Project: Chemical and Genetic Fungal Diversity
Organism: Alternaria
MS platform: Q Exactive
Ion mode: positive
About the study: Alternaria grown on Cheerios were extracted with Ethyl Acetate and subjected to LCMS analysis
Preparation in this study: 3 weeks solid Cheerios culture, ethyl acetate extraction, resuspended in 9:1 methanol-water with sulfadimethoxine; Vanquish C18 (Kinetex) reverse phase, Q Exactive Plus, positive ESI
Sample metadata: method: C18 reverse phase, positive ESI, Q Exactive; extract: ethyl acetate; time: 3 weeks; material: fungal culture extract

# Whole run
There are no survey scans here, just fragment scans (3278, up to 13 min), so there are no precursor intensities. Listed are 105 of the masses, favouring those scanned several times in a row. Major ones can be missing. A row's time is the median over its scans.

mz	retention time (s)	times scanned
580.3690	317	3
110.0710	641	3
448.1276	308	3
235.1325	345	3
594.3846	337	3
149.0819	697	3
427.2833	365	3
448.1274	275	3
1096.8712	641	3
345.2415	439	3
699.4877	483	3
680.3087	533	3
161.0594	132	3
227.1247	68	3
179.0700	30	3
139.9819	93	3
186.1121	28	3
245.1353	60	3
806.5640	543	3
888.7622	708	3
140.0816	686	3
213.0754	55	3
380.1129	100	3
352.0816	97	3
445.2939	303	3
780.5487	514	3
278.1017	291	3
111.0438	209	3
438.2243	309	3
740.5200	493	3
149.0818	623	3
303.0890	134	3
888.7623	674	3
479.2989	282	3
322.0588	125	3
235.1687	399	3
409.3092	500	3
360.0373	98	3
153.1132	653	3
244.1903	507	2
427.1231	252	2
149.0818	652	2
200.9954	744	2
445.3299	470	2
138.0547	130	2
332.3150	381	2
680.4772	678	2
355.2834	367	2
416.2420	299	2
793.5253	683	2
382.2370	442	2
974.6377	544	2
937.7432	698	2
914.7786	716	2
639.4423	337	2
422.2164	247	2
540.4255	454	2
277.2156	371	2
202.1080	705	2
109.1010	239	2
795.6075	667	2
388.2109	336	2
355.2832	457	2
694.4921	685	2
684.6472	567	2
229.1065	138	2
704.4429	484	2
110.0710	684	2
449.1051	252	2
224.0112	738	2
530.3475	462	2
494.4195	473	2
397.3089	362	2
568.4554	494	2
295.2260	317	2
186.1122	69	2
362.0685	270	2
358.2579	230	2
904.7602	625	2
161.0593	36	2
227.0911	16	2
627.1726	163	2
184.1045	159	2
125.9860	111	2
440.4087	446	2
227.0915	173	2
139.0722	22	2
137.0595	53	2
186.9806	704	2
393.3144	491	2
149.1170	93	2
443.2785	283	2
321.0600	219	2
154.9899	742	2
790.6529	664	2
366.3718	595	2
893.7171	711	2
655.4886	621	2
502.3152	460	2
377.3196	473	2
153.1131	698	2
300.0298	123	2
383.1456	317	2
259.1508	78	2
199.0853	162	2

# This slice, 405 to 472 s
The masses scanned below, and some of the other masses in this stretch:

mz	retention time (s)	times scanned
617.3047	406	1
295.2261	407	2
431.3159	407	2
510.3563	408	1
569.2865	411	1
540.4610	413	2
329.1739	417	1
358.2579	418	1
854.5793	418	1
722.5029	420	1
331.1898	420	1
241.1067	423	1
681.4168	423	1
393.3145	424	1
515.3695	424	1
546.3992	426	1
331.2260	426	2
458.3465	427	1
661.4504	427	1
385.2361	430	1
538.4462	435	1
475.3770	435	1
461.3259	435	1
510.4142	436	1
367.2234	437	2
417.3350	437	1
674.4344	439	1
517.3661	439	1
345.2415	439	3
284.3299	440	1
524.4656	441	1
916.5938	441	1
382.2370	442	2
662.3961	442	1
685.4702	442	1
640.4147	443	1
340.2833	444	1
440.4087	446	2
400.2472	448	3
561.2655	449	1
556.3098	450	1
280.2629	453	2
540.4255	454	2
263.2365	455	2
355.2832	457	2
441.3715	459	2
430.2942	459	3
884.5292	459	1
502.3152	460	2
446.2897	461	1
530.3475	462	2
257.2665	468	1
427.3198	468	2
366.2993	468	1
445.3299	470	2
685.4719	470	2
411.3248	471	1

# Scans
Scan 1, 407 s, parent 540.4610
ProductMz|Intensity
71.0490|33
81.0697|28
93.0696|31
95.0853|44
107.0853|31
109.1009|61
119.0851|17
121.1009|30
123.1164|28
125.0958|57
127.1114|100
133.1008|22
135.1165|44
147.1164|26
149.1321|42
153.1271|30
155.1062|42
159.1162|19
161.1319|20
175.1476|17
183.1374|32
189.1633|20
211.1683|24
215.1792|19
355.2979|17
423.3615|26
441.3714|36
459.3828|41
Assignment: C32H62NO5+ fits the precursor's mass; [M+NH4]+ of C32H58O5. Structure not assigned.

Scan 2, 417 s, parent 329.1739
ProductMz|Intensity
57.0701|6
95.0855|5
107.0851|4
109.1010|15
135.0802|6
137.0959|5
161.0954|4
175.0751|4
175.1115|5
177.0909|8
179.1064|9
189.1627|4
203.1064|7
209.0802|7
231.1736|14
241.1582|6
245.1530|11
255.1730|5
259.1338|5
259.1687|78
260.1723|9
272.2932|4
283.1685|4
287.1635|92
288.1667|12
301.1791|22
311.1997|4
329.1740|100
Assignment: Composition C20H25O4+; not identified further.

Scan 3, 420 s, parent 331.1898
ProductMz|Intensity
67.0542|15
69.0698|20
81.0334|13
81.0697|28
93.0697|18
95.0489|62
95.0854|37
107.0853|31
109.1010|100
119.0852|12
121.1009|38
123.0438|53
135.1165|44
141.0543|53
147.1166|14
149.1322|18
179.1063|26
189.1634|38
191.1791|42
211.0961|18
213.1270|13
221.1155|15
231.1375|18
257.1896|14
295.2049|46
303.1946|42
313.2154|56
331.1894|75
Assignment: Ion formula probably C20H27O4+. This ion alone may not settle the call.

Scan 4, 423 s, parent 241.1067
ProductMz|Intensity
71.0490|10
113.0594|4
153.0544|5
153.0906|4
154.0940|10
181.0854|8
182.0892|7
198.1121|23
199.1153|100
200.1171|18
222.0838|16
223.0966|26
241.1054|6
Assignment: Composition C12H17O5+; not identified further. This scan alone may not settle the call. Some main peaks are unassigned, so the spectrum may be mixed.

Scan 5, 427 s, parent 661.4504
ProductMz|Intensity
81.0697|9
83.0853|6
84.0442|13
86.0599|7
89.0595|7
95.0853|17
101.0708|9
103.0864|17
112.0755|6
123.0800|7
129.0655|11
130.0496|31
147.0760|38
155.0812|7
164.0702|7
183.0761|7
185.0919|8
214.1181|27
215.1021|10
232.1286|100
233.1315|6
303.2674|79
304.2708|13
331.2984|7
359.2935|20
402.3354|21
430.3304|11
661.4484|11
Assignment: C36H61N4O7+; most likely C36H60N4O7 as [M+H]+. No structure assigned. Class: Peptidomimetics.
Structure candidates for C36H60N4O7 [M+H]+, most likely first:
CCCCCCC(C)CCC=C(C)C=CC(=O)C(C)CCC1OC(=O)C(CCC(N)=O)NC(=O)C(C)CNC(=O)C(C)NC(=O)C1C (in silico): 13%
C=C1NC(=O)C(C)C(CCC(C)C(=O)C=CC(C)CCC(C)CCCCCCC)OC(=O)C(CCC(N)=O)NC(=O)C(C)CNC1=O (in silico): 3%
none of these: 84%

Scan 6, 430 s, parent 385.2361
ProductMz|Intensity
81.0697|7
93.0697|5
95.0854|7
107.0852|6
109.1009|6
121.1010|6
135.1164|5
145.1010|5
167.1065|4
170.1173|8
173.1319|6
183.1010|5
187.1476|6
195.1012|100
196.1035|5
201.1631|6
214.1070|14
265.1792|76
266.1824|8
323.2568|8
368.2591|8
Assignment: Ion formula probably C24H33O4+.
Structure candidates for C24H32O4 [M+H]+, most likely first:
Resibufogenin, CC12CCC(O)CC1CCC1C2CCC2(C)C(c3ccc(=O)oc3)CC3OC312: 26%
none of these: 74%

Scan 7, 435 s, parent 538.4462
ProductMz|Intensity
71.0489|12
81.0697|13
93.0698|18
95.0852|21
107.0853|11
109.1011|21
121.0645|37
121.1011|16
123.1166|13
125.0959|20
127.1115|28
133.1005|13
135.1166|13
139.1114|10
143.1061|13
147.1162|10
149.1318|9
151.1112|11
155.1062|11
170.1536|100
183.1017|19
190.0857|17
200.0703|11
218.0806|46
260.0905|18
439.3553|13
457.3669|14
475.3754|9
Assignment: Ion formula probably C32H60NO5+. This scan alone may not settle the call.

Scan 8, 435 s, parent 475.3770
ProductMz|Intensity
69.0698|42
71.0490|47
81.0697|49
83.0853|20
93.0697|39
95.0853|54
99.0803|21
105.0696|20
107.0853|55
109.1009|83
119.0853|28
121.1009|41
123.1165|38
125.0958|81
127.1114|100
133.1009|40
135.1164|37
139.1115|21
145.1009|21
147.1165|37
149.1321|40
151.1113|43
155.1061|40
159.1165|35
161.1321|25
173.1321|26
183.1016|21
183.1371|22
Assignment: Level 3: related to the [M+H-H2O]+ ion of Panaxatriol, CC1(C)CCCC(C)(C2CCC3(C)C2C(O)CC2C4(C)CCC(O)C(C)(C)C4C(O)CC23C)O1, with +O (+15.9949 Da). Ion formula C30H51O4+. The formula is firmer than the structure.

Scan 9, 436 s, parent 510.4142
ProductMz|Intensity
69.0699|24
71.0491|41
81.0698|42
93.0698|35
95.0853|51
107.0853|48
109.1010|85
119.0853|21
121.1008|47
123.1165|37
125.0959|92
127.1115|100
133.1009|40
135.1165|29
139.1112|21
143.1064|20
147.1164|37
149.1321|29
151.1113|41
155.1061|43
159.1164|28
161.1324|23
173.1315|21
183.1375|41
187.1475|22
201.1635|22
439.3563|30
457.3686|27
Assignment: Composition C30H56NO5+; not identified further.

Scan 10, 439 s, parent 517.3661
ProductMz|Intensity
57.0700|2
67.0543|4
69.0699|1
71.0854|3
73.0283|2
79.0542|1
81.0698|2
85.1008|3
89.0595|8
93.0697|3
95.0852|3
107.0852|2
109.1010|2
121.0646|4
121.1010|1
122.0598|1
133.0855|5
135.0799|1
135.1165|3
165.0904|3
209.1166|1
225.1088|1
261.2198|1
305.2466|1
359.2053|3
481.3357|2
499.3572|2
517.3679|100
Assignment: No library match. No formula scored well. Losses from the precursor: H2O to 499.3572. Low-mass fragments fit 133.0855 C6H13O3+, 121.0646 C8H9O+, 89.0595 C4H9O2+, 71.0854 C5H11+, 67.0543 C5H7+. Possible markers: 133.0855 (polyethylene glycol unit), 89.0595 (polyethylene glycol unit).

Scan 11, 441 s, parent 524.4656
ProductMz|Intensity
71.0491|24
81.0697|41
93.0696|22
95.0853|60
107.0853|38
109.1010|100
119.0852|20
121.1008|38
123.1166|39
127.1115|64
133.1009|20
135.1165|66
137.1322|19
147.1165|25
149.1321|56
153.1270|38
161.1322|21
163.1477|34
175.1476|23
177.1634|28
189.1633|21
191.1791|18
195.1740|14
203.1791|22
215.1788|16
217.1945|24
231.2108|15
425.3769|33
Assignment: Ion formula probably C32H62NO4+.

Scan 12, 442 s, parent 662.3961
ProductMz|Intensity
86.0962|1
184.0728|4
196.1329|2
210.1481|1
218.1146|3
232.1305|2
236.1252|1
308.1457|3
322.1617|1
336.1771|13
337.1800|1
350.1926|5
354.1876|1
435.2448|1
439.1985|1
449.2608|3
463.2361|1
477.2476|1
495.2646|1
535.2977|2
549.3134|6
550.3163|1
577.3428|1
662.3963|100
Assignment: Tentative: Enniatin B (C33H57N3O9, [M+Na]+), CC(C)C1OC(=O)C(C(C)C)N(C)C(=O)C(C(C)C)OC(=O)C(C(C)C)N(C)C(=O)C(C(C)C)OC(=O)C(C(C)C)N(C)C1=O, or a close isomer.

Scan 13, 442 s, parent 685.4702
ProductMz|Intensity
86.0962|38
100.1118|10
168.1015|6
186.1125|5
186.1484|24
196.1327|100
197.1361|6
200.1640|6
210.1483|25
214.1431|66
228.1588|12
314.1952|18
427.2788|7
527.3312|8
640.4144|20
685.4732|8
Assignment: Composition C35H65N4O9+; not identified further.

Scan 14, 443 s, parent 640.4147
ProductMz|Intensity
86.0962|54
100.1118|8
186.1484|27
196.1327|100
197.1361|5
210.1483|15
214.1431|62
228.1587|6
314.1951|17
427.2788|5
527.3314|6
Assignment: Elutes with scan 12, and the two masses fit one molecule, C33H57N3O9, as [M+Na]+ there and [M+H]+ here. [M+H]+ of Enniatin B (C33H57N3O9); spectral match. O=C1OC(C(C)C)C(=O)N(C)C(C(C)C)C(=O)OC(C(C)C)C(=O)N(C)C(C(C)C)C(=O)OC(C(C)C)C(=O)N(C)C1C(C)C

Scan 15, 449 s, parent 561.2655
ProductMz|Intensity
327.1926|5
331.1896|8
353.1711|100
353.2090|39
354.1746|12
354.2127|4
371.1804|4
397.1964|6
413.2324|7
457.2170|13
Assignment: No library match. No formula scored well.

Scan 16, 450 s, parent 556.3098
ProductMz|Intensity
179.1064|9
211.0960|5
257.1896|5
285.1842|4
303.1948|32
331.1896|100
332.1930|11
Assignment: Ion formula probably C28H46NO10+.

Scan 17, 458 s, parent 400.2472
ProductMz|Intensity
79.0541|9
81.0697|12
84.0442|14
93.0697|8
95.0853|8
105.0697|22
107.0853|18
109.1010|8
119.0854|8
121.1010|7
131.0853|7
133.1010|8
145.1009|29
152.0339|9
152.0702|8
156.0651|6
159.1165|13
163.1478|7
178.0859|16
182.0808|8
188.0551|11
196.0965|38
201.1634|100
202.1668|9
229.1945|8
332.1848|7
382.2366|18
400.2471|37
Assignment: [M+H]+, C24H33NO4, C1=CC(C=CC=CC)C(C)(C(O)=C2C(=O)C(C(C)O)N=C2O)C2CCC(C)CC12, Altersetin [level 2] The spectrum does not separate it from CC=CC=CC1C=CC2CC(C)CCC2C1(C)C(=O)c1c(O)[nH]c(C(C)O)c1O. (Organoheterocyclic compounds > Pyrrolines)

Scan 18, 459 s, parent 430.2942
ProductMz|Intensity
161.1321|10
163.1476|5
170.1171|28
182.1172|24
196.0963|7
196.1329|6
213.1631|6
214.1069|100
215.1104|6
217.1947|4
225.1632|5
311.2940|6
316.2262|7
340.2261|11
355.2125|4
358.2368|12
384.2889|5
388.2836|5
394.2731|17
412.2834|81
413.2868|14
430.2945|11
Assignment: [M+H]+ of C26H39NO4; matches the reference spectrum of CCC(C)c1c(O)c(C(=O)C2C3C(C)CC(C)CC3C=CC2C2(C)OC2C)c(O)n1C.

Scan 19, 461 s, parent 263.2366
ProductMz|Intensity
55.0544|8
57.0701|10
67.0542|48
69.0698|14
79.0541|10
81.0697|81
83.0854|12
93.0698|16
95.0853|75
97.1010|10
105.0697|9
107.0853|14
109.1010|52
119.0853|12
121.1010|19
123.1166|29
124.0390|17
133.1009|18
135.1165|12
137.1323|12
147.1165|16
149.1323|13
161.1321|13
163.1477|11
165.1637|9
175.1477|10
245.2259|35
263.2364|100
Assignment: Composition C18H31O+; not identified further. Class: Fatty Acyls.

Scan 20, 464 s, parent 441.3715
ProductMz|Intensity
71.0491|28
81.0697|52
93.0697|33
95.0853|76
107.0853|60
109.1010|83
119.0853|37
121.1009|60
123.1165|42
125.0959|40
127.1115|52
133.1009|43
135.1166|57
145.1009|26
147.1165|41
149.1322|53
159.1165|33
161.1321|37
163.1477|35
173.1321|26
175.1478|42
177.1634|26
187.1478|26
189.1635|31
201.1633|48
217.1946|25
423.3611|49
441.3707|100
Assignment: Composition C30H49O2+; not identified further.

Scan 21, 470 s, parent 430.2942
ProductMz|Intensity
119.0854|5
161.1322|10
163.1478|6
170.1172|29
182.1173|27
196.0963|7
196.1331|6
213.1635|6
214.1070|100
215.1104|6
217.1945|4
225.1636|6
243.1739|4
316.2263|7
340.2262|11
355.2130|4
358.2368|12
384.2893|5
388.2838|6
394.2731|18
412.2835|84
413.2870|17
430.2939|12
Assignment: [M+H]+ of C26H39NO4; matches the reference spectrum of CCC(C)c1c(O)c(C(=O)C2C3C(C)CC(C)CC3C=CC2C2(C)OC2C)c(O)n1C.

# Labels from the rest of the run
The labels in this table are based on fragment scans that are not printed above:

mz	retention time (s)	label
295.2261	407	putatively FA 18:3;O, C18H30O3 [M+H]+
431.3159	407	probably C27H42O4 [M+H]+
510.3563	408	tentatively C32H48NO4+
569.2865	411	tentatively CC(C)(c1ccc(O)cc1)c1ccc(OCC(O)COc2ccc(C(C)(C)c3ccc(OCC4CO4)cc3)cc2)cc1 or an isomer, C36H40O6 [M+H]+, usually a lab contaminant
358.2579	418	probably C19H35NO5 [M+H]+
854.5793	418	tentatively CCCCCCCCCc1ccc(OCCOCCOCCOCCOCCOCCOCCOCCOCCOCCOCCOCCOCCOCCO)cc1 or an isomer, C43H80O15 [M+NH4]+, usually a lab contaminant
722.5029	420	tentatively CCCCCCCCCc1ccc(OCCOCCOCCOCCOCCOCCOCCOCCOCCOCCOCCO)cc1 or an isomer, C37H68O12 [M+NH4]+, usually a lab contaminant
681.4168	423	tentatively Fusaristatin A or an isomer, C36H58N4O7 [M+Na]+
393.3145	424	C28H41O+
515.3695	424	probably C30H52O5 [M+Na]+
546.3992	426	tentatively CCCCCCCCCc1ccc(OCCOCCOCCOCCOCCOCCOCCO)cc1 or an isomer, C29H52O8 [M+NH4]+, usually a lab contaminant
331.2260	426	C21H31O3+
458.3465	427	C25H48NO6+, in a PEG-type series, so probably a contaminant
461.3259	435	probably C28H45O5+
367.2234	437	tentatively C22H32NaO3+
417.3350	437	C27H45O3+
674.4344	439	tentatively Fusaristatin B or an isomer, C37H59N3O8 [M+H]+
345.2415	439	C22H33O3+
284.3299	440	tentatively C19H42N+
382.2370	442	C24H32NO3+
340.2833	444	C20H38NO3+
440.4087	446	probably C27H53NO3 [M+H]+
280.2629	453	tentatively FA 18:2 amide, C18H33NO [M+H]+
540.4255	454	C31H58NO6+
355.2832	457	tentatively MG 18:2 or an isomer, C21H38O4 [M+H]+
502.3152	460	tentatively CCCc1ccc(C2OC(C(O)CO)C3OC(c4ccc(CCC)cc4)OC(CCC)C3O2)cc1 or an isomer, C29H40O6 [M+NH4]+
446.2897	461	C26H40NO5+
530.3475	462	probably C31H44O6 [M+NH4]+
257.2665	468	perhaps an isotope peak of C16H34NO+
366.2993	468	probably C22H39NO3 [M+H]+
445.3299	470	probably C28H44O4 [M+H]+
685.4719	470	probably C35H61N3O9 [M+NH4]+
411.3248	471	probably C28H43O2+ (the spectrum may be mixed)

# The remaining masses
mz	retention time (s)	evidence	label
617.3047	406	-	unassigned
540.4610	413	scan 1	probably C32H58O5 [M+NH4]+
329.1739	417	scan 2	C20H25O4+
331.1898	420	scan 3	tentatively C20H27O4+
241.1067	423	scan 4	probably C12H17O5+ (the spectrum may be mixed)
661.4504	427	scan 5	probably C36H60N4O7 [M+H]+
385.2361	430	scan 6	tentatively C24H33O4+
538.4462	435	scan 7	tentatively C32H60NO5+
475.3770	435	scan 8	C30H51O4+
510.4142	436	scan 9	C30H56NO5+
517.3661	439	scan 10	unassigned
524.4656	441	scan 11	tentatively C32H62NO4+
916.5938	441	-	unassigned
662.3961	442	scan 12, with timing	probably [M+Na]+ of the molecule that gives 640.4147 (putatively Enniatin B)
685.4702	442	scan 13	C35H65N4O9+
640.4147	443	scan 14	putatively Enniatin B, C33H57N3O9 [M+H]+
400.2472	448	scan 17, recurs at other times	putatively Altersetin or an isomer, C24H33NO4 [M+H]+ (perhaps background, or a peak's tail)
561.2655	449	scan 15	unassigned
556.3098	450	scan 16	tentatively C28H46NO10+
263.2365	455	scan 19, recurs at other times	C18H31O+ (perhaps background, or a peak's tail)
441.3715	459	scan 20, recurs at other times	C30H49O2+ (perhaps background, or a peak's tail)
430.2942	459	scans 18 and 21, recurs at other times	putatively CCC(C)c1c(O)c(C(=O)C2C3C(C)CC(C)CC3C=CC2C2(C)OC2C)c(O)n1C, C26H39NO4 [M+H]+ (perhaps background, or a peak's tail)
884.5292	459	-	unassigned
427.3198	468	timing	probably [M+H-H2O]+ of the molecule that gives 445.3299 (C28H44O4)

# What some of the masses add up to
- At 443 s, 2 masses probably come from one molecule, putatively Enniatin B (C33H57N3O9): 640.4147 [M+H]+ and 662.3961 [M+Na]+.
- At 470 s, 2 masses probably come from one molecule, C28H44O4: 445.3299 [M+H]+ and 427.3198 [M+H-H2O]+.